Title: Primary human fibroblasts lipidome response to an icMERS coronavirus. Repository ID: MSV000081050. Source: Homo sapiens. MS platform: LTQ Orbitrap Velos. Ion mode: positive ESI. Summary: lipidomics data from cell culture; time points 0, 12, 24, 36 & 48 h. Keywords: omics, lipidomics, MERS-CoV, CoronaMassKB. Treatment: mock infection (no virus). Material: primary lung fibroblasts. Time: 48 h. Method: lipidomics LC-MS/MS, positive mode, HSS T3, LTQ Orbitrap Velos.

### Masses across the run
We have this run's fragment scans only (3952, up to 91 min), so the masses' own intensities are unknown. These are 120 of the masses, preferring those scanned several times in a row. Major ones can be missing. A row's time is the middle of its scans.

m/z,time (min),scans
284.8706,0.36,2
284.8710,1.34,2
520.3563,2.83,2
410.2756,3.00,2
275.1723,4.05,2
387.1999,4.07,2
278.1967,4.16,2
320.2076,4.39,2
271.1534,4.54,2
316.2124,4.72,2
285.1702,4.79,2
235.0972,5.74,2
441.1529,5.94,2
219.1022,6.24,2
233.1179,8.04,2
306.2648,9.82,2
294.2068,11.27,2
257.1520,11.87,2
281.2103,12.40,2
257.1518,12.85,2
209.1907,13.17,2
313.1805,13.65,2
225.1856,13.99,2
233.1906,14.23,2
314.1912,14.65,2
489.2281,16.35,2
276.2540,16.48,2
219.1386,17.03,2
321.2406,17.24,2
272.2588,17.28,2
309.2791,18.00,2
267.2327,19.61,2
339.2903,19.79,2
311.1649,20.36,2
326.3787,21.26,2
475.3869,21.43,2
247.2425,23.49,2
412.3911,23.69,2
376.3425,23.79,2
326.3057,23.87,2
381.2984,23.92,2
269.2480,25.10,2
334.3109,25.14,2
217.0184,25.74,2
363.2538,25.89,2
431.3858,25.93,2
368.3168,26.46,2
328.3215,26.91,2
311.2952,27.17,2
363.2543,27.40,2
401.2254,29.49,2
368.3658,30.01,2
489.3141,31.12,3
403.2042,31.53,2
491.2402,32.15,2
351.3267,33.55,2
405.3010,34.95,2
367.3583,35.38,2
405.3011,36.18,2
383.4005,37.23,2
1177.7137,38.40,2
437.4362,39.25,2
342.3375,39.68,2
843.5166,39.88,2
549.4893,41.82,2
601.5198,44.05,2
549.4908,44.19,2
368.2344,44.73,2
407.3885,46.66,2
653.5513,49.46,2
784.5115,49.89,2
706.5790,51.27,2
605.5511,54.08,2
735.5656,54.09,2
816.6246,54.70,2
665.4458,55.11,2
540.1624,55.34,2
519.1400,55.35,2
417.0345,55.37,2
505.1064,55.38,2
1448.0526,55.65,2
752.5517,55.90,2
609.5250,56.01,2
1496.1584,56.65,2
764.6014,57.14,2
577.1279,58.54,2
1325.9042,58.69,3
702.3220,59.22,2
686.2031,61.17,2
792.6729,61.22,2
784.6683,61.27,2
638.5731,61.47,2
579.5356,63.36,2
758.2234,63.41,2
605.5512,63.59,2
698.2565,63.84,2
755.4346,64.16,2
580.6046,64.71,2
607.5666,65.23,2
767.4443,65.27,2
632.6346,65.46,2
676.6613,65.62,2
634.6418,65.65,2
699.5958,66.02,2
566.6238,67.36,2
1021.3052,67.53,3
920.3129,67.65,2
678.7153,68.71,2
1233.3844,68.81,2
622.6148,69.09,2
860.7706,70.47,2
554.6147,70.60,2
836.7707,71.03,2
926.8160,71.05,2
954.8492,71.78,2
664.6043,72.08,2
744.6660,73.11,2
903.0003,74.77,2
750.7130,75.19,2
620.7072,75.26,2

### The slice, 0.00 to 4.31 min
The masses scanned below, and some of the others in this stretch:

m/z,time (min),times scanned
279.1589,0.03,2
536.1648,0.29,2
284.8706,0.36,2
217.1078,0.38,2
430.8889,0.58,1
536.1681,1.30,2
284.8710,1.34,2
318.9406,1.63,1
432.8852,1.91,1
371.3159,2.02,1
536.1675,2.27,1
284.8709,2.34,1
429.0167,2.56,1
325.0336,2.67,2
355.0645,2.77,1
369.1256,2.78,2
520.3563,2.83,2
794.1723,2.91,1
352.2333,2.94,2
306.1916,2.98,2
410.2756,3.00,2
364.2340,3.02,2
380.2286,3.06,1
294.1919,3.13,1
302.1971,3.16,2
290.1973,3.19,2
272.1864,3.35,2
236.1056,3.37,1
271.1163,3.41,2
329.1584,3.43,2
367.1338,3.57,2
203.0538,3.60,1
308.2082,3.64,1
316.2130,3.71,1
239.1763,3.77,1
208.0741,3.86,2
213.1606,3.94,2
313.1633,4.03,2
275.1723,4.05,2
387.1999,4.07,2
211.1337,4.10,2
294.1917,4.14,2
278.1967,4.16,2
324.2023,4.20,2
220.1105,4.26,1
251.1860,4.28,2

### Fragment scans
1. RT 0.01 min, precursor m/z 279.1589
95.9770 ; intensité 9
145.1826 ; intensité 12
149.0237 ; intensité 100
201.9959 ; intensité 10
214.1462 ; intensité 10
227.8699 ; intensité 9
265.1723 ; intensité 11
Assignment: C16H23O4+; most likely C16H22O4 as [M+H]+. No structure assigned. Estimated probability 0.85.
Ranked candidates for C16H22O4 [M+H]+:
Dibutyl phthalate, CCCCOC(=O)c1ccccc1C(=O)OCCCC 0.21
Diisobutyl phthalate, CC(C)COC(=O)c1ccccc1C(=O)OCC(C)C 0.05
Octyl hydrogen phthalate, CCCCCCCCOC(=O)c1ccccc1C(=O)O 0.04
not listed 0.70

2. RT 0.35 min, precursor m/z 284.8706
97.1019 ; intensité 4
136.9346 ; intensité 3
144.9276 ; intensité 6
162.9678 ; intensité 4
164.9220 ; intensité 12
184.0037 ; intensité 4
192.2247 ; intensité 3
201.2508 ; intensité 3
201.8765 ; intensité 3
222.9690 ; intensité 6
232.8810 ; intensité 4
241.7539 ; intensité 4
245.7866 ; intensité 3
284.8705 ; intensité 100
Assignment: Likely inorganic or metal-containing ion. Estimated probability 0.65.

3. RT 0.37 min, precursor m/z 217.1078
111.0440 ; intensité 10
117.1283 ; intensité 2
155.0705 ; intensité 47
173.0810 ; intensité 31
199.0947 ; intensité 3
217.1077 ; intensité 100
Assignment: Ion formula probably C10H17O5+. This spectrum alone may not be enough to confirm it. Estimated probability 0.60.
Ranked candidates:
bis(2-hydroxyethyl) hexanedioate, O=C(CCCCC(=O)OCCO)OCCO as [M+H-H2O]+ 0.07
Lactone G (AA-DEG), O=C1CCCCC(=O)OCCOCCO1 as [M+H]+ 0.07
6-[2-(2-hydroxyethoxy)ethoxy]-6-oxohexanoic acid, O=C(O)CCCCC(=O)OCCOCCO as [M+H-H2O]+ 0.05
not listed 0.81

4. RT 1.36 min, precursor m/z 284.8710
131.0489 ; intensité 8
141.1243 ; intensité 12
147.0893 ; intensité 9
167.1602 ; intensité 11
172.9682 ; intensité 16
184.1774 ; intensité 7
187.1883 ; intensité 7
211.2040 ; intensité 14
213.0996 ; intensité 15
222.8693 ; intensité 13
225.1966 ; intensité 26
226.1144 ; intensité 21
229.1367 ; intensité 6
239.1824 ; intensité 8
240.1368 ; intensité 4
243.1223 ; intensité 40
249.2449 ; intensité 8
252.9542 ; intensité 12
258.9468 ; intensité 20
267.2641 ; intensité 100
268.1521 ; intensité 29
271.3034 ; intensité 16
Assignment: Likely inorganic or metal-containing ion. A better scan would help confirm this. Estimated probability 0.78.

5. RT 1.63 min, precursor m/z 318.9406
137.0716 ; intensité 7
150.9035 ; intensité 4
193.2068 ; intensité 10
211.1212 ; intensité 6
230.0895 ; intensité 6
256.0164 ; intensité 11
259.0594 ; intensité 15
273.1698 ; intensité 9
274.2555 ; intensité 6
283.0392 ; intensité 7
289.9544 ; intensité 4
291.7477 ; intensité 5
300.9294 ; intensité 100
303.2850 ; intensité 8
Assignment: Precursor loses H2O to 300.9294. Formula candidates: C11H5Cl2O7+, score 0.14. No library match.

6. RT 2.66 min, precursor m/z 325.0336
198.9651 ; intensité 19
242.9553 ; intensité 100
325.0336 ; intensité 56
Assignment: Likely inorganic or metal-containing ion. Estimated probability 0.65.

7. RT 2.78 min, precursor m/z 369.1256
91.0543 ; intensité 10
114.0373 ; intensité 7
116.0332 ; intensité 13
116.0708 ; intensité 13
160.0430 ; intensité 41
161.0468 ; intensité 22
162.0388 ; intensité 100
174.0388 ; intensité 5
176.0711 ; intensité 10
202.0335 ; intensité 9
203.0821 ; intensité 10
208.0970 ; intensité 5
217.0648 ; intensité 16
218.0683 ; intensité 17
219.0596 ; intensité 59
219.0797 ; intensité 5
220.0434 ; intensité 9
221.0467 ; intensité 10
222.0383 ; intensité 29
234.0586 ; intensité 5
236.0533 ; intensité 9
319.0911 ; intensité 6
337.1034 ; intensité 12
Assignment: By mass alone: 116.0708 C5H10NO2+, 91.0543 C7H7+. Formula: undetermined. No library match.

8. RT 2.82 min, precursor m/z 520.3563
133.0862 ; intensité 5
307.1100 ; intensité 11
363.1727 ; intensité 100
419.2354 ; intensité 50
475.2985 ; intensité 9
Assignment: C30H51NO4P+; most likely C30H47O4P as [M+NH4]+. No structure assigned. Estimated probability 0.75.
Ranked candidates for C30H47O4P [M+NH4]+:
bis(2,4-ditert-butylphenyl) ethyl phosphate, CCOP(=O)(Oc1ccc(C(C)(C)C)cc1C(C)(C)C)Oc1ccc(C(C)(C)C)cc1C(C)(C)C 0.37
not listed 0.63

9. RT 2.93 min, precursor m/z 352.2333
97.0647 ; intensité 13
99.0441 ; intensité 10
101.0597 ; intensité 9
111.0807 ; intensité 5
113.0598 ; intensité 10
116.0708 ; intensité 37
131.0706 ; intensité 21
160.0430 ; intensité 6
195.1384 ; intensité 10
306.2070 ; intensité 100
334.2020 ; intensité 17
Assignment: Ion formula C16H34NO7+; adduct and structure open. A better scan would help confirm this.

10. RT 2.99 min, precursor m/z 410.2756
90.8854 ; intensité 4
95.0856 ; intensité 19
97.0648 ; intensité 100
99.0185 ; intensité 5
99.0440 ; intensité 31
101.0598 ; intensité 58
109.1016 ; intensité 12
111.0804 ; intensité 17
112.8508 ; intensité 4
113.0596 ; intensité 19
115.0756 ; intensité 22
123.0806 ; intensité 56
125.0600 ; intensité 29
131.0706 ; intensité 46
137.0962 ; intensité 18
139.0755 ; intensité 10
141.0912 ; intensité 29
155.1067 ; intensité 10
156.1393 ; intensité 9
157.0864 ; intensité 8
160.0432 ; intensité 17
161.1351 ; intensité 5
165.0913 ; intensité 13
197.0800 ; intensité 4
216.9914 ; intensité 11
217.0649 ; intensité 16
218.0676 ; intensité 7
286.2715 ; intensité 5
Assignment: C19H40NO8+; most likely C19H36O8 as [M+NH4]+. No structure assigned. Estimated probability 0.88.

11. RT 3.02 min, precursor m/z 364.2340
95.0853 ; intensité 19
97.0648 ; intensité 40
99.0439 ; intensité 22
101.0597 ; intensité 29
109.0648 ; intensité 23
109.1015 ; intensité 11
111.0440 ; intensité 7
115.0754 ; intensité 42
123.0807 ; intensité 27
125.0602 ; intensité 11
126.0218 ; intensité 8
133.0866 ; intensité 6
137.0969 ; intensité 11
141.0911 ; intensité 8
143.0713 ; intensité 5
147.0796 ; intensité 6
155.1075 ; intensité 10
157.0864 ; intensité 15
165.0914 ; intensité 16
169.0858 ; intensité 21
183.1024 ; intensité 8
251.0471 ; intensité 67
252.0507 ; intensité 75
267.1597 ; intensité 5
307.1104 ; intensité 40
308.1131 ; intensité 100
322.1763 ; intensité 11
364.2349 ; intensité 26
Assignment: Ion formula probably C17H34NO7+. Estimated probability 0.56.

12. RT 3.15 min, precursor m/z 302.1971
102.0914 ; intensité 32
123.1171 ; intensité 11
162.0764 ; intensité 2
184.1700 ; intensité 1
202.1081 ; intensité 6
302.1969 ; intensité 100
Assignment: Tentatively CC1(C)CC(OC(=O)CCC(=O)O)CC(C)(C)N1CCO or a related isomer (C15H27NO5, [M+H]+). Estimated probability 0.50.

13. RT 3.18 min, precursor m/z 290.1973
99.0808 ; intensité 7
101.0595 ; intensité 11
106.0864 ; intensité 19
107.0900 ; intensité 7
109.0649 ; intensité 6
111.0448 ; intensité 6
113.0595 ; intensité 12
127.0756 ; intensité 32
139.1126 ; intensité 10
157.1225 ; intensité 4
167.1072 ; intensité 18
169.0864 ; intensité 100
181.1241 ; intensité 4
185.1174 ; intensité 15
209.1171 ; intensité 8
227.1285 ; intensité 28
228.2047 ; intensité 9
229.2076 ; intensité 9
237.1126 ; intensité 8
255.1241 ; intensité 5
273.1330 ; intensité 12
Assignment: C14H28NO5+; most likely C14H24O5 as [M+NH4]+. No structure assigned.

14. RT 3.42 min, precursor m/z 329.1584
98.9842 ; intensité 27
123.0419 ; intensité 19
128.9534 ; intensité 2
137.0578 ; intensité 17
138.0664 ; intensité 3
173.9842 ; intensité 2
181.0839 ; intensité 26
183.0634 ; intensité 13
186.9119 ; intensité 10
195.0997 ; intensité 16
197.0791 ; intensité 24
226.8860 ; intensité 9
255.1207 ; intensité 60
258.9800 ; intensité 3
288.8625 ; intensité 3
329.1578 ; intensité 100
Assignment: Ion formula probably C14H26NaO7+. A better scan would help confirm this. Estimated probability 0.65.

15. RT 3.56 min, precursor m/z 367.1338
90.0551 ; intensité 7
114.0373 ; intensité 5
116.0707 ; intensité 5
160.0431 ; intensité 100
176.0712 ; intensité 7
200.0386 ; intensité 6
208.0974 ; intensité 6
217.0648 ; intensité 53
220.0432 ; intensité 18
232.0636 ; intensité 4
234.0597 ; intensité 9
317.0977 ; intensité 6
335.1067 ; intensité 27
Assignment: Precursor loses CH4O to 335.1067. Likely COC(=O)C(NC(=O)Cc1ccccc1)C1NC(C(=O)O)C(C)(C)S1 (C17H22N2O5S, [M+H]+). Estimated probability 0.72.
Ranked candidates for C17H22N2O5S [M+H]+:
COC(=O)C(NC(=O)Cc1ccccc1)C1NC(C(=O)O)C(C)(C)S1 0.72
not listed 0.28

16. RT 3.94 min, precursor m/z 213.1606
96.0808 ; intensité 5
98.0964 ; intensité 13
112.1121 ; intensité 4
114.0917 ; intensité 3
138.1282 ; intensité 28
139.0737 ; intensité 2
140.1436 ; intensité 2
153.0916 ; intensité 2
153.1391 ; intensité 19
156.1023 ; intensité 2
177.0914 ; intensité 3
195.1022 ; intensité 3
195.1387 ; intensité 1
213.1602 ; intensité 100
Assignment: Precursor loses C2H4O2 to 153.1391, C2H5NO2 to 138.1282. Ion formula probably C11H21N2O2+. Estimated probability 0.73.

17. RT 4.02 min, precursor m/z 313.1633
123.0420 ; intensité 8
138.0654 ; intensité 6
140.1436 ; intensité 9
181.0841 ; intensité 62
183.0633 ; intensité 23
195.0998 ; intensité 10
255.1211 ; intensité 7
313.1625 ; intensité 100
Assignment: C14H26NaO6+; most likely C14H26O6 as [M+Na]+. No structure assigned. Estimated probability 0.87.

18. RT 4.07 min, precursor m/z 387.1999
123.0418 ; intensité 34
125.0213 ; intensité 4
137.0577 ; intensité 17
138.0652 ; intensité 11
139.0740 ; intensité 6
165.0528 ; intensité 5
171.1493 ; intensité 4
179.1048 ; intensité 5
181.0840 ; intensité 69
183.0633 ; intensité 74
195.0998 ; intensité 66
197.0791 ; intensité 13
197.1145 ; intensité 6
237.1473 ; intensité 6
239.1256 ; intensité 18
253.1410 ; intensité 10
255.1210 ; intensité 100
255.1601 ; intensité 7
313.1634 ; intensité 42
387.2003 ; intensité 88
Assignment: C17H32NaO8+; most likely C17H32O8 as [M+Na]+. No structure assigned. Estimated probability 0.86.

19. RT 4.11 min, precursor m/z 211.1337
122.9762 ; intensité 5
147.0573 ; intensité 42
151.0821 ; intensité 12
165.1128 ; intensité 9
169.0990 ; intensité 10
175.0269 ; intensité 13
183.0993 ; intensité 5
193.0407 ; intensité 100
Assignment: Ion formula C12H19O3+; adduct and structure open. A better scan would help confirm this. Some main peaks are unassigned, so the spectrum may be mixed.

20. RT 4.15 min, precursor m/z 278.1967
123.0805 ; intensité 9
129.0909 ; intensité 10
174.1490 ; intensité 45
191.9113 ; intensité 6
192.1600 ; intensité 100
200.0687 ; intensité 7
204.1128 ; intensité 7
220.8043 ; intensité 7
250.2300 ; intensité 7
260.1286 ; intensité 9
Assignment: Ion formula probably C13H28NO5+. Estimated probability 0.53.

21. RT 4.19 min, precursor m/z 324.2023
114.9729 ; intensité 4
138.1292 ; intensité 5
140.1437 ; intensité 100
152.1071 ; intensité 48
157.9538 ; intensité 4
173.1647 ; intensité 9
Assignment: By mass alone: 140.1437 C9H18N+. Formula candidates: C14H30NO7+, score 0.16. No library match.

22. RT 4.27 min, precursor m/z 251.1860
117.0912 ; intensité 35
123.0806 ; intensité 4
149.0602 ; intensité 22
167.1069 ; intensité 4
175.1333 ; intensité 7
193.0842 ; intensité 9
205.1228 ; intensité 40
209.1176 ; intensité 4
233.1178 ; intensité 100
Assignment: Ion formula probably C12H27O5+. Some main peaks are unassigned, so the spectrum may be mixed.

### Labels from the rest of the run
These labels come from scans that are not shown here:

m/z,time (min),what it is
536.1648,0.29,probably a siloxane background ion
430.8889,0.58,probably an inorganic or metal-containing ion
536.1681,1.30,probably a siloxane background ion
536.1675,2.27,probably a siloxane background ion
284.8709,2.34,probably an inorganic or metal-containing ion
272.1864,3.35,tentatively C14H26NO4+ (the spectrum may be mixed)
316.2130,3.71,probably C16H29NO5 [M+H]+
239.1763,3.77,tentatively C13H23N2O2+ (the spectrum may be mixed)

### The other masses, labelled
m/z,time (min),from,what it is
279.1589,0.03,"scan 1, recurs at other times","probably C16H22O4 [M+H]+ (perhaps background, or a peak's tail)"
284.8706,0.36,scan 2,probably an inorganic or metal-containing ion
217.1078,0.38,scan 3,tentatively C10H17O5+
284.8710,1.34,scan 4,probably an inorganic or metal-containing ion
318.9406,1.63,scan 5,unknown
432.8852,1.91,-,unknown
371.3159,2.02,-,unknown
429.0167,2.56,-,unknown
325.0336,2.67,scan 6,probably an inorganic or metal-containing ion
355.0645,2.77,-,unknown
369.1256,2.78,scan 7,unknown
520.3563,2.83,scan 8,probably C30H47O4P [M+NH4]+
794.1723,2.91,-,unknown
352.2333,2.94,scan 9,probably C16H34NO7+
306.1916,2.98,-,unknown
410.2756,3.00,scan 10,probably C19H36O8 [M+NH4]+
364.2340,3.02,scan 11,tentatively C17H34NO7+
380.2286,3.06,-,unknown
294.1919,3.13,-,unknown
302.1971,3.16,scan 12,"tentatively CC1(C)CC(OC(=O)CCC(=O)O)CC(C)(C)N1CCO or an isomer, C15H27NO5 [M+H]+, usually a lab contaminant"
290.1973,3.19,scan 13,probably C14H24O5 [M+NH4]+
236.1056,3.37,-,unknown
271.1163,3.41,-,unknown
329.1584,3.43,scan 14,tentatively C14H26NaO7+
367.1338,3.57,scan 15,"likely COC(=O)C(NC(=O)Cc1ccccc1)C1NC(C(=O)O)C(C)(C)S1, C17H22N2O5S [M+H]+"
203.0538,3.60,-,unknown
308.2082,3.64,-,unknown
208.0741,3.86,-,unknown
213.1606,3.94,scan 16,tentatively C11H21N2O2+
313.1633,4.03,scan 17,probably C14H26O6 [M+Na]+
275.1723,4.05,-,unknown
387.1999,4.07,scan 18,probably C17H32O8 [M+Na]+
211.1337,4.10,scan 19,probably C12H19O3+ (the spectrum may be mixed)
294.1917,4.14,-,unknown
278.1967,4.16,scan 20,tentatively C13H28NO5+
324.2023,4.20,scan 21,unknown
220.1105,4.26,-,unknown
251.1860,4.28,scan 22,tentatively C12H27O5+ (the spectrum may be mixed)